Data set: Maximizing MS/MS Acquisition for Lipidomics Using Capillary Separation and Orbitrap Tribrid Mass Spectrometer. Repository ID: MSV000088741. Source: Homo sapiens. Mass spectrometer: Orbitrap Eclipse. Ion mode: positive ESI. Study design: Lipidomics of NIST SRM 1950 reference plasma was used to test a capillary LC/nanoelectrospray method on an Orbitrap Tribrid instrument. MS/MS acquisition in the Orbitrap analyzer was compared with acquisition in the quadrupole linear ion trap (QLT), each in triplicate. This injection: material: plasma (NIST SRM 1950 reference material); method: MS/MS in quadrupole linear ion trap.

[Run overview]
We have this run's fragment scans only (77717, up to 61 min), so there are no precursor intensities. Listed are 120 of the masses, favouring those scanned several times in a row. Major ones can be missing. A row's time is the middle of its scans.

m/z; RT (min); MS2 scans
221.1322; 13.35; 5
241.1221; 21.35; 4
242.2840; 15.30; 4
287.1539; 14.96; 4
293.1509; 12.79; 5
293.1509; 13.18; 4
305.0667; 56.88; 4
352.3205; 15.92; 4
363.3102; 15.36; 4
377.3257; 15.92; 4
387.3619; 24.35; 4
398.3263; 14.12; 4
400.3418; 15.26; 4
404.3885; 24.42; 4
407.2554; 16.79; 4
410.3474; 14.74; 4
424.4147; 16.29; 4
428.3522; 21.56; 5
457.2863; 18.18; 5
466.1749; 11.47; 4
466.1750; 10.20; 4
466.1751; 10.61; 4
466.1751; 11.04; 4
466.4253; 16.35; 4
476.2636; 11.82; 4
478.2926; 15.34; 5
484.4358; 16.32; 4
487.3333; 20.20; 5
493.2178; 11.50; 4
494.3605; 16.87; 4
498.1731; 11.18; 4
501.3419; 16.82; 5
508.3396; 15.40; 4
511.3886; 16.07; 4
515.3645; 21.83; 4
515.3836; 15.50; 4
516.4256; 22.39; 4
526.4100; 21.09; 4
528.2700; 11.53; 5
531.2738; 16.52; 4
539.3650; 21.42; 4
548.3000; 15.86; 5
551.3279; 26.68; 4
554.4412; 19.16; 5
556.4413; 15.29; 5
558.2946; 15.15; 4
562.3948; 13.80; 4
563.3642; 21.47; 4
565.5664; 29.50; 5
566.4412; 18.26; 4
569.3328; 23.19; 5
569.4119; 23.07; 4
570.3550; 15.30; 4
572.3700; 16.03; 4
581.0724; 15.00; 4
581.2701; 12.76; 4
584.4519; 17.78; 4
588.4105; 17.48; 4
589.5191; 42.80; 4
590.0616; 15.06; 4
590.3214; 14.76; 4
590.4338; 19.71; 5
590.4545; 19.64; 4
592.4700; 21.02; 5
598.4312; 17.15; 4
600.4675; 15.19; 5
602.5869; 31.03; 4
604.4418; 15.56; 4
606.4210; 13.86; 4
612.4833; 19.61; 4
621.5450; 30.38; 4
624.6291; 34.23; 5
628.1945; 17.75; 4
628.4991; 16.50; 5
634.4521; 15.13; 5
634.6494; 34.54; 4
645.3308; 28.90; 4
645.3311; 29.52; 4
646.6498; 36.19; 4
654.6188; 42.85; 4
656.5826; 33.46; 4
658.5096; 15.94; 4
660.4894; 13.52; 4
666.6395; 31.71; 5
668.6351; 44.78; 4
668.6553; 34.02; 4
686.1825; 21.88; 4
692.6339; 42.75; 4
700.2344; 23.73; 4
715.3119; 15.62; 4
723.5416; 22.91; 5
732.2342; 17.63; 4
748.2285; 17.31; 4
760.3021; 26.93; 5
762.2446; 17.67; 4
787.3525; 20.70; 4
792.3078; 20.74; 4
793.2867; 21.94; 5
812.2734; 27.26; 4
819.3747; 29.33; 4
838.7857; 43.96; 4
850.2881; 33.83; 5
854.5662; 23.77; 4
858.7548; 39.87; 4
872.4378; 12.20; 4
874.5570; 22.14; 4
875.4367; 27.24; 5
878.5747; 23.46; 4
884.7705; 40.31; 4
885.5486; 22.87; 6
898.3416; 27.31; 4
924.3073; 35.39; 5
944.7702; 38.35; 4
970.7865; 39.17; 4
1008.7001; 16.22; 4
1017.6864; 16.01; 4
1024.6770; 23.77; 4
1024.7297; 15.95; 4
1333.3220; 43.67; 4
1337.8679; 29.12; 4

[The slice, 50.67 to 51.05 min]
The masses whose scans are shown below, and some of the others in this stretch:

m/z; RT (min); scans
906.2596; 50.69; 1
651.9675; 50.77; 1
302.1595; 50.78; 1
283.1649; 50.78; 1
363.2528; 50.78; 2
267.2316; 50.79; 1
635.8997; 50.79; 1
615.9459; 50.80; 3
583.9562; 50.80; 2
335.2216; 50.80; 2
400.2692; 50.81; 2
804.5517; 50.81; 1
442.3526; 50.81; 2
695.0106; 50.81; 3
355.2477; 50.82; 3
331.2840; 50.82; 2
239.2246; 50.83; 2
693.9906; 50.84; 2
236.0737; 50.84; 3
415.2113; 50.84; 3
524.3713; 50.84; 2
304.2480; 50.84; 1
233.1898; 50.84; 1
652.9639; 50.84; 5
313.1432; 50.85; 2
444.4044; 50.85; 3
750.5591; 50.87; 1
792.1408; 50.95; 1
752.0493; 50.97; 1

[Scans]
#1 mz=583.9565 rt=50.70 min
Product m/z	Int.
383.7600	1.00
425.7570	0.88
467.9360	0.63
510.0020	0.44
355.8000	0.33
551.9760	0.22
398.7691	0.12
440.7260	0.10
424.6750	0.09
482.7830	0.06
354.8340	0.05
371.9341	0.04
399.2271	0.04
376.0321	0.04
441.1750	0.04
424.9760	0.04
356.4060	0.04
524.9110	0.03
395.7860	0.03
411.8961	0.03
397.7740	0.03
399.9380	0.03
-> Likely inorganic or metal-containing ion.

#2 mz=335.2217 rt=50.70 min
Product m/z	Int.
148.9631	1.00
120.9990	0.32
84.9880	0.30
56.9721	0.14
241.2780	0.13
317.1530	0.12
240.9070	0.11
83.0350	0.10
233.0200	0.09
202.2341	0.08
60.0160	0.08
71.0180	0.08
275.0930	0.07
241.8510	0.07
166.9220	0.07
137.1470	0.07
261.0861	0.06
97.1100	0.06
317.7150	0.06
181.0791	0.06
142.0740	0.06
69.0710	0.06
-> Tentative composition C20H31O4+.

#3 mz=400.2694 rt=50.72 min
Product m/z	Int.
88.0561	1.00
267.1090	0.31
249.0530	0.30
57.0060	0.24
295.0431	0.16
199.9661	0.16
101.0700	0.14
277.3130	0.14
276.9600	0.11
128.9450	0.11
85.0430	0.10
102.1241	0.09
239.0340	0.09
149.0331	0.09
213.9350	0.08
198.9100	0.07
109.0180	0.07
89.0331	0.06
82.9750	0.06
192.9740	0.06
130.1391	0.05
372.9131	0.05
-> Tentative composition C21H38NO6+. A better scan would help confirm this. Much of the strong signal is not assigned to this ion.

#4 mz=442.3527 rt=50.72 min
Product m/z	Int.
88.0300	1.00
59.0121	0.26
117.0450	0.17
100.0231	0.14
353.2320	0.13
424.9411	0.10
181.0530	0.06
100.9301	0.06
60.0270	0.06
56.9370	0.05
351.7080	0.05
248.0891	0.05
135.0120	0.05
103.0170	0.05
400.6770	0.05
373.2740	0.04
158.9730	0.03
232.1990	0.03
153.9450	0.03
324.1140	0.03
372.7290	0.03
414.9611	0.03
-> Tentative composition C25H48NO5+.
Assigned peaks:
  88.0300 C7H4+•
  59.0121 C2H3O2+

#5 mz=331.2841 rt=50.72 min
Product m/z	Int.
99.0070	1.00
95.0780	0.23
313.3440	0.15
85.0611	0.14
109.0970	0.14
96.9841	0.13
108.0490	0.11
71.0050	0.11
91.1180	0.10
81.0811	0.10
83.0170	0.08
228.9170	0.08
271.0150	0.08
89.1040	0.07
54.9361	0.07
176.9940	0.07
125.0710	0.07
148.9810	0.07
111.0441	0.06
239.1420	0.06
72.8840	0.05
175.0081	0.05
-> Tentative composition C19H39O4+.

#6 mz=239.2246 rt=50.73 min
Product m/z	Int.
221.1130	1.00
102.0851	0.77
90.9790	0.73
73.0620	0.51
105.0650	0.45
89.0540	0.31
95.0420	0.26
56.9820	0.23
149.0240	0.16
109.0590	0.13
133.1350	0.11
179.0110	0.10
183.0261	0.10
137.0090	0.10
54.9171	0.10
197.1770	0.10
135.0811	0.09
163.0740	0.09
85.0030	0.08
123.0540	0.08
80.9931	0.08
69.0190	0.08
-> No annotation.

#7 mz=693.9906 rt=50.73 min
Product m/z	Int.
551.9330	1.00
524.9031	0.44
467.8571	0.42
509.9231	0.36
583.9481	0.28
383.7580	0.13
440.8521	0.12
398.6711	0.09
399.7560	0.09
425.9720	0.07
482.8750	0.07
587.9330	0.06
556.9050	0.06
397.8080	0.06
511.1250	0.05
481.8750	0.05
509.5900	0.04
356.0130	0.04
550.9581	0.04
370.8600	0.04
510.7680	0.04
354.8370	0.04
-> Likely inorganic or metal-containing ion.

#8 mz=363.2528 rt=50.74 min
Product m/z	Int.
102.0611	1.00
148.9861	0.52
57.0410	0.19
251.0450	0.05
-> Composition C22H35O4+; not identified further. A better scan would help confirm this. Much of the strong signal is not assigned to this ion.

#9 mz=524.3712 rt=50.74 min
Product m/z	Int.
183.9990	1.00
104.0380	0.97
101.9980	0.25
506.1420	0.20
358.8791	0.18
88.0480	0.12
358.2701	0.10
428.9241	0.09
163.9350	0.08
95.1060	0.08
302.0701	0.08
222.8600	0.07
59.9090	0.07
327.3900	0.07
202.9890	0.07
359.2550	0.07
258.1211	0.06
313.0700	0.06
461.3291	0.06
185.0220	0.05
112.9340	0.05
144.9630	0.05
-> Tentative composition C26H55NO7P+.

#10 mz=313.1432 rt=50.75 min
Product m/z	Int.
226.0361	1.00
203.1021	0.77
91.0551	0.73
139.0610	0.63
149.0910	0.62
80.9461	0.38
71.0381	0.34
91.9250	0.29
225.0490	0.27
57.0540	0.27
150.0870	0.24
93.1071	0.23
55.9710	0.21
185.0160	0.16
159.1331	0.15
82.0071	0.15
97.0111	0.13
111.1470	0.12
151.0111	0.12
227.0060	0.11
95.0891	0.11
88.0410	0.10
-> Unknown.

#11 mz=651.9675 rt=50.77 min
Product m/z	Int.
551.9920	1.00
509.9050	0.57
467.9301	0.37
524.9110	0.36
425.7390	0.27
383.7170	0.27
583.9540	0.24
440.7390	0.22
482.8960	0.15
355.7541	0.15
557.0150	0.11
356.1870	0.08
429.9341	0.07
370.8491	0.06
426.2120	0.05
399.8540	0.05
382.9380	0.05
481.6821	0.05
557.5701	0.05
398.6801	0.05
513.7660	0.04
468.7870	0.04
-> Likely inorganic or metal-containing ion.

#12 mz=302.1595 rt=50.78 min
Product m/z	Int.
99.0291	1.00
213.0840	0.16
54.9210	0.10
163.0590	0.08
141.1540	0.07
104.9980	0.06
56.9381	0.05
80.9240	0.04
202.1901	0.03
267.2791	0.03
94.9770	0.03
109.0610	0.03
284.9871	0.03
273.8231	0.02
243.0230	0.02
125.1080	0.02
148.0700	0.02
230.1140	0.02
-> Composition C14H24NO6+; not identified further. A better scan would help confirm this.

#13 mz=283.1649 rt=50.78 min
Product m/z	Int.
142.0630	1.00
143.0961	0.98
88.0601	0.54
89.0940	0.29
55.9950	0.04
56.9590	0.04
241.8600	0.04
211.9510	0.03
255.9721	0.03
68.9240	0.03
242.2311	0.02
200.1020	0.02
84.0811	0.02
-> Tentative composition C14H23N2O4+. A better scan would help confirm this.

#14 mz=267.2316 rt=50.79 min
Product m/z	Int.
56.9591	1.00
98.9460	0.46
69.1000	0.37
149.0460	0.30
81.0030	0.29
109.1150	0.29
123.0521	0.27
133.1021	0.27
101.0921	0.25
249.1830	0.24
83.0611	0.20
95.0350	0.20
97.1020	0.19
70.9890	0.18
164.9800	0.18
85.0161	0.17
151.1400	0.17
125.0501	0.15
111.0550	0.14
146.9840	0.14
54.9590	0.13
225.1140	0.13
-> Tentative composition C17H31O2+. Much of the strong signal is not assigned to this ion.

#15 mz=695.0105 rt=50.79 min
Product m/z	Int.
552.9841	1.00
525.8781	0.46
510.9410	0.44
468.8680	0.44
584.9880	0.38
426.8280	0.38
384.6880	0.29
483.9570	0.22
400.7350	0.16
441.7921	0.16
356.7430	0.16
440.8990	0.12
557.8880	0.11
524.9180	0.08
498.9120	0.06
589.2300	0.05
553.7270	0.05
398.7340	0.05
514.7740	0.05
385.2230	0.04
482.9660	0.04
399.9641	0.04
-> Likely inorganic or metal-containing ion.

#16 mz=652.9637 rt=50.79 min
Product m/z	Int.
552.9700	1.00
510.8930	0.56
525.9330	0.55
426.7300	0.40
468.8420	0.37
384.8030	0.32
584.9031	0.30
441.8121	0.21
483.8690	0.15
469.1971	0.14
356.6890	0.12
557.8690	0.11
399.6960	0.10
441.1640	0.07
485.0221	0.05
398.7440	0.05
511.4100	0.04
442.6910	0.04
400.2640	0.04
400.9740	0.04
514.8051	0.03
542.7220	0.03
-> Likely inorganic or metal-containing ion.

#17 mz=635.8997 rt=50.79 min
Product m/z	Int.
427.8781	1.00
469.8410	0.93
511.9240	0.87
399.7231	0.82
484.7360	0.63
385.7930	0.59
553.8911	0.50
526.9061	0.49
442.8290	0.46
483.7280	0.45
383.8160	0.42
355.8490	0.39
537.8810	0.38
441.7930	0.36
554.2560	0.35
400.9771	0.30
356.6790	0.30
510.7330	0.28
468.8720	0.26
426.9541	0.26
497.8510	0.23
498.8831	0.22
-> Likely inorganic or metal-containing ion.

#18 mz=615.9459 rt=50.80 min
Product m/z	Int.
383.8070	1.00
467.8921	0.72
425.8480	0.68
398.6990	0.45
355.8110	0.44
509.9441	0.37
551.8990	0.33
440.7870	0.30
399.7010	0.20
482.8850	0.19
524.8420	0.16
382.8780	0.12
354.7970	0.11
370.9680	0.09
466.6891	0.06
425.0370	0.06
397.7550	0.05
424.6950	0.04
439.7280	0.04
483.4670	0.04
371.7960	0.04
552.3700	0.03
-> Likely inorganic or metal-containing ion.

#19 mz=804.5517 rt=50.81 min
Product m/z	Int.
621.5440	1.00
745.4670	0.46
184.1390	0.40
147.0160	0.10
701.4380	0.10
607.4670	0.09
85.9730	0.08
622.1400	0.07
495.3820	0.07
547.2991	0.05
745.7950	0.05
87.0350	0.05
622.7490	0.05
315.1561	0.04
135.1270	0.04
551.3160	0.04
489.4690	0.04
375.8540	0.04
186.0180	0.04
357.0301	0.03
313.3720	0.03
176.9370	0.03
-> Tentative composition C44H80NNaO8P+.
Assigned peaks:
  621.5440 C39H73O5+ loss of C5H7NNaO3P
  495.3820 C33H51O3+

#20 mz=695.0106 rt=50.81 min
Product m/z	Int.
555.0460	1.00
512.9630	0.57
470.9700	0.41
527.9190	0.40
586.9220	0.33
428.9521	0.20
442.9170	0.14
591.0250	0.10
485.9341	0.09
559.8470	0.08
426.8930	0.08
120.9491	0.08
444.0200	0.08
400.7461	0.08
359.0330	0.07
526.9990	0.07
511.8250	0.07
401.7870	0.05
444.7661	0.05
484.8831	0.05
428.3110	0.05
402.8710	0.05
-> Likely inorganic or metal-containing ion.

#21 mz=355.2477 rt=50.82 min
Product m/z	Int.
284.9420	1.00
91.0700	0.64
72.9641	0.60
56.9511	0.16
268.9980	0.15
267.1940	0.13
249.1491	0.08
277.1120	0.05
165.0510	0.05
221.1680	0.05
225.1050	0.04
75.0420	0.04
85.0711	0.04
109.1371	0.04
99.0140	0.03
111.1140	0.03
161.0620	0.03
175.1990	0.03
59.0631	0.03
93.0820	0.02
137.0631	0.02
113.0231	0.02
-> Likely siloxane background ion. A better scan would help confirm this.

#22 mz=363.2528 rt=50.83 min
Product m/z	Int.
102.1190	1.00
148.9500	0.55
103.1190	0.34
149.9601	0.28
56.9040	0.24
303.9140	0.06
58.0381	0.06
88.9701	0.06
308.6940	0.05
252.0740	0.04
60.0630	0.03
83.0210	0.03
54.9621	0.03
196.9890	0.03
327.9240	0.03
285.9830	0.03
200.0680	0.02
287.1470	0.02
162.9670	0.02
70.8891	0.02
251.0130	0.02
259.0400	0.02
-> Tentative composition C22H35O4+. Much of the strong signal is not assigned to this ion.

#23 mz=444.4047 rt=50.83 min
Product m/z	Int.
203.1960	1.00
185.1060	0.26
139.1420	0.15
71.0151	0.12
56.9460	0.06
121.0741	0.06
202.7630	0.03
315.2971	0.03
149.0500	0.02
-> Tentative composition C26H54NO4+. A better scan would help confirm this. Much of the strong signal is not assigned to this ion.

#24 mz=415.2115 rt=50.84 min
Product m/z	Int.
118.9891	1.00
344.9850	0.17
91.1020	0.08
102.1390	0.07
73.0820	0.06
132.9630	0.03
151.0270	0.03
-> Tentative composition C24H31O6+. A better scan would help confirm this. Much of the strong signal is not assigned to this ion.

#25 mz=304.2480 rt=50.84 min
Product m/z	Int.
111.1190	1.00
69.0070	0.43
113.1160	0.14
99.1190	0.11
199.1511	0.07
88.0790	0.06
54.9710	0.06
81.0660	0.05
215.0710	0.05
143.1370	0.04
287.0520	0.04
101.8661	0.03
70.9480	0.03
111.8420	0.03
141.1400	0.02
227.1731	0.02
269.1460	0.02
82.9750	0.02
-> Tentative composition C16H34NO4+. This ion alone may not settle the call. Much of the strong signal is not assigned to this ion.

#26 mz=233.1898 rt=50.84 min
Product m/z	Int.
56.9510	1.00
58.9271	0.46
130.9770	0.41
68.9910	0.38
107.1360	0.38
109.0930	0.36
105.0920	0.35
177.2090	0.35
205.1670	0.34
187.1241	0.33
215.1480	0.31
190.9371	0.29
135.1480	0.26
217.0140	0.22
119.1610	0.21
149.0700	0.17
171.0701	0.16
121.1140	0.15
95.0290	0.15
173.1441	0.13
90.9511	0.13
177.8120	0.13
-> Tentative composition C16H25O+. Much of the strong signal is not assigned to this ion.

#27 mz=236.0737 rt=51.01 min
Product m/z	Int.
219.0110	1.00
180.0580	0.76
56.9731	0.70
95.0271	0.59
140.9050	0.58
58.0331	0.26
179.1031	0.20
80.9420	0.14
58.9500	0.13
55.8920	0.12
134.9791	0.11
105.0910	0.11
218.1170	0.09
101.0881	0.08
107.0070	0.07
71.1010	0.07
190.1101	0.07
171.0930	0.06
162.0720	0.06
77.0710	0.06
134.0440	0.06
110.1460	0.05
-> Unknown.

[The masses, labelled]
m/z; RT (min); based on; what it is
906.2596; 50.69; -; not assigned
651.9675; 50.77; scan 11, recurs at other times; probably an inorganic or metal-containing ion (perhaps background, or a peak's tail)
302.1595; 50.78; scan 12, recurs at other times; probably C14H24NO6+ (perhaps background, or a peak's tail)
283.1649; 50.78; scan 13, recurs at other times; tentatively C14H23N2O4+ (perhaps background, or a peak's tail)
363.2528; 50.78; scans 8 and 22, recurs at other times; probably C22H35O4+ (the spectrum may be mixed) (perhaps background, or a peak's tail)
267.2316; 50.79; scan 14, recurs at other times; tentatively C17H31O2+ (the spectrum may be mixed) (perhaps background, or a peak's tail)
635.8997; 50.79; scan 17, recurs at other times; probably an inorganic or metal-containing ion (perhaps background, or a peak's tail)
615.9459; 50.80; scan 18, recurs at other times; probably an inorganic or metal-containing ion (perhaps background, or a peak's tail)
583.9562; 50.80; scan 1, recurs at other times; probably an inorganic or metal-containing ion (perhaps background, or a peak's tail)
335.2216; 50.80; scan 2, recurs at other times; tentatively C20H31O4+ (perhaps background, or a peak's tail)
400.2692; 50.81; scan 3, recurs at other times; tentatively C21H38NO6+ (the spectrum may be mixed) (perhaps background, or a peak's tail)
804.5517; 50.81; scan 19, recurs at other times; tentatively C44H80NNaO8P+ (perhaps background, or a peak's tail)
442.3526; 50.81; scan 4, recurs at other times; tentatively C25H48NO5+ (perhaps background, or a peak's tail)
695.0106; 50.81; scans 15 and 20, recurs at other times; probably an inorganic or metal-containing ion (perhaps background, or a peak's tail)
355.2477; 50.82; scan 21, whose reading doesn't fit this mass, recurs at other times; not assigned (perhaps background, or a peak's tail)
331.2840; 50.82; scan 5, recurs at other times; tentatively C19H39O4+ (perhaps background, or a peak's tail)
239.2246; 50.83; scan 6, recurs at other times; not assigned (perhaps background, or a peak's tail)
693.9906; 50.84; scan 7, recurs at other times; probably an inorganic or metal-containing ion (perhaps background, or a peak's tail)
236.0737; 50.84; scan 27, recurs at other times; not assigned (perhaps background, or a peak's tail)
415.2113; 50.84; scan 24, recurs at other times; tentatively C24H31O6+ (the spectrum may be mixed) (perhaps background, or a peak's tail)
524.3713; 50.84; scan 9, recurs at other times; tentatively C26H55NO7P+ (perhaps background, or a peak's tail)
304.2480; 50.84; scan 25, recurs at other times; tentatively C16H34NO4+ (the spectrum may be mixed) (perhaps background, or a peak's tail)
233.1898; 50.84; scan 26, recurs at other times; tentatively C16H25O+ (the spectrum may be mixed) (perhaps background, or a peak's tail)
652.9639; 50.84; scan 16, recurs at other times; probably an inorganic or metal-containing ion (perhaps background, or a peak's tail)
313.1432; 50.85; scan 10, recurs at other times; not assigned (perhaps background, or a peak's tail)
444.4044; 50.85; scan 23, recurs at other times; tentatively C26H54NO4+ (the spectrum may be mixed) (perhaps background, or a peak's tail)
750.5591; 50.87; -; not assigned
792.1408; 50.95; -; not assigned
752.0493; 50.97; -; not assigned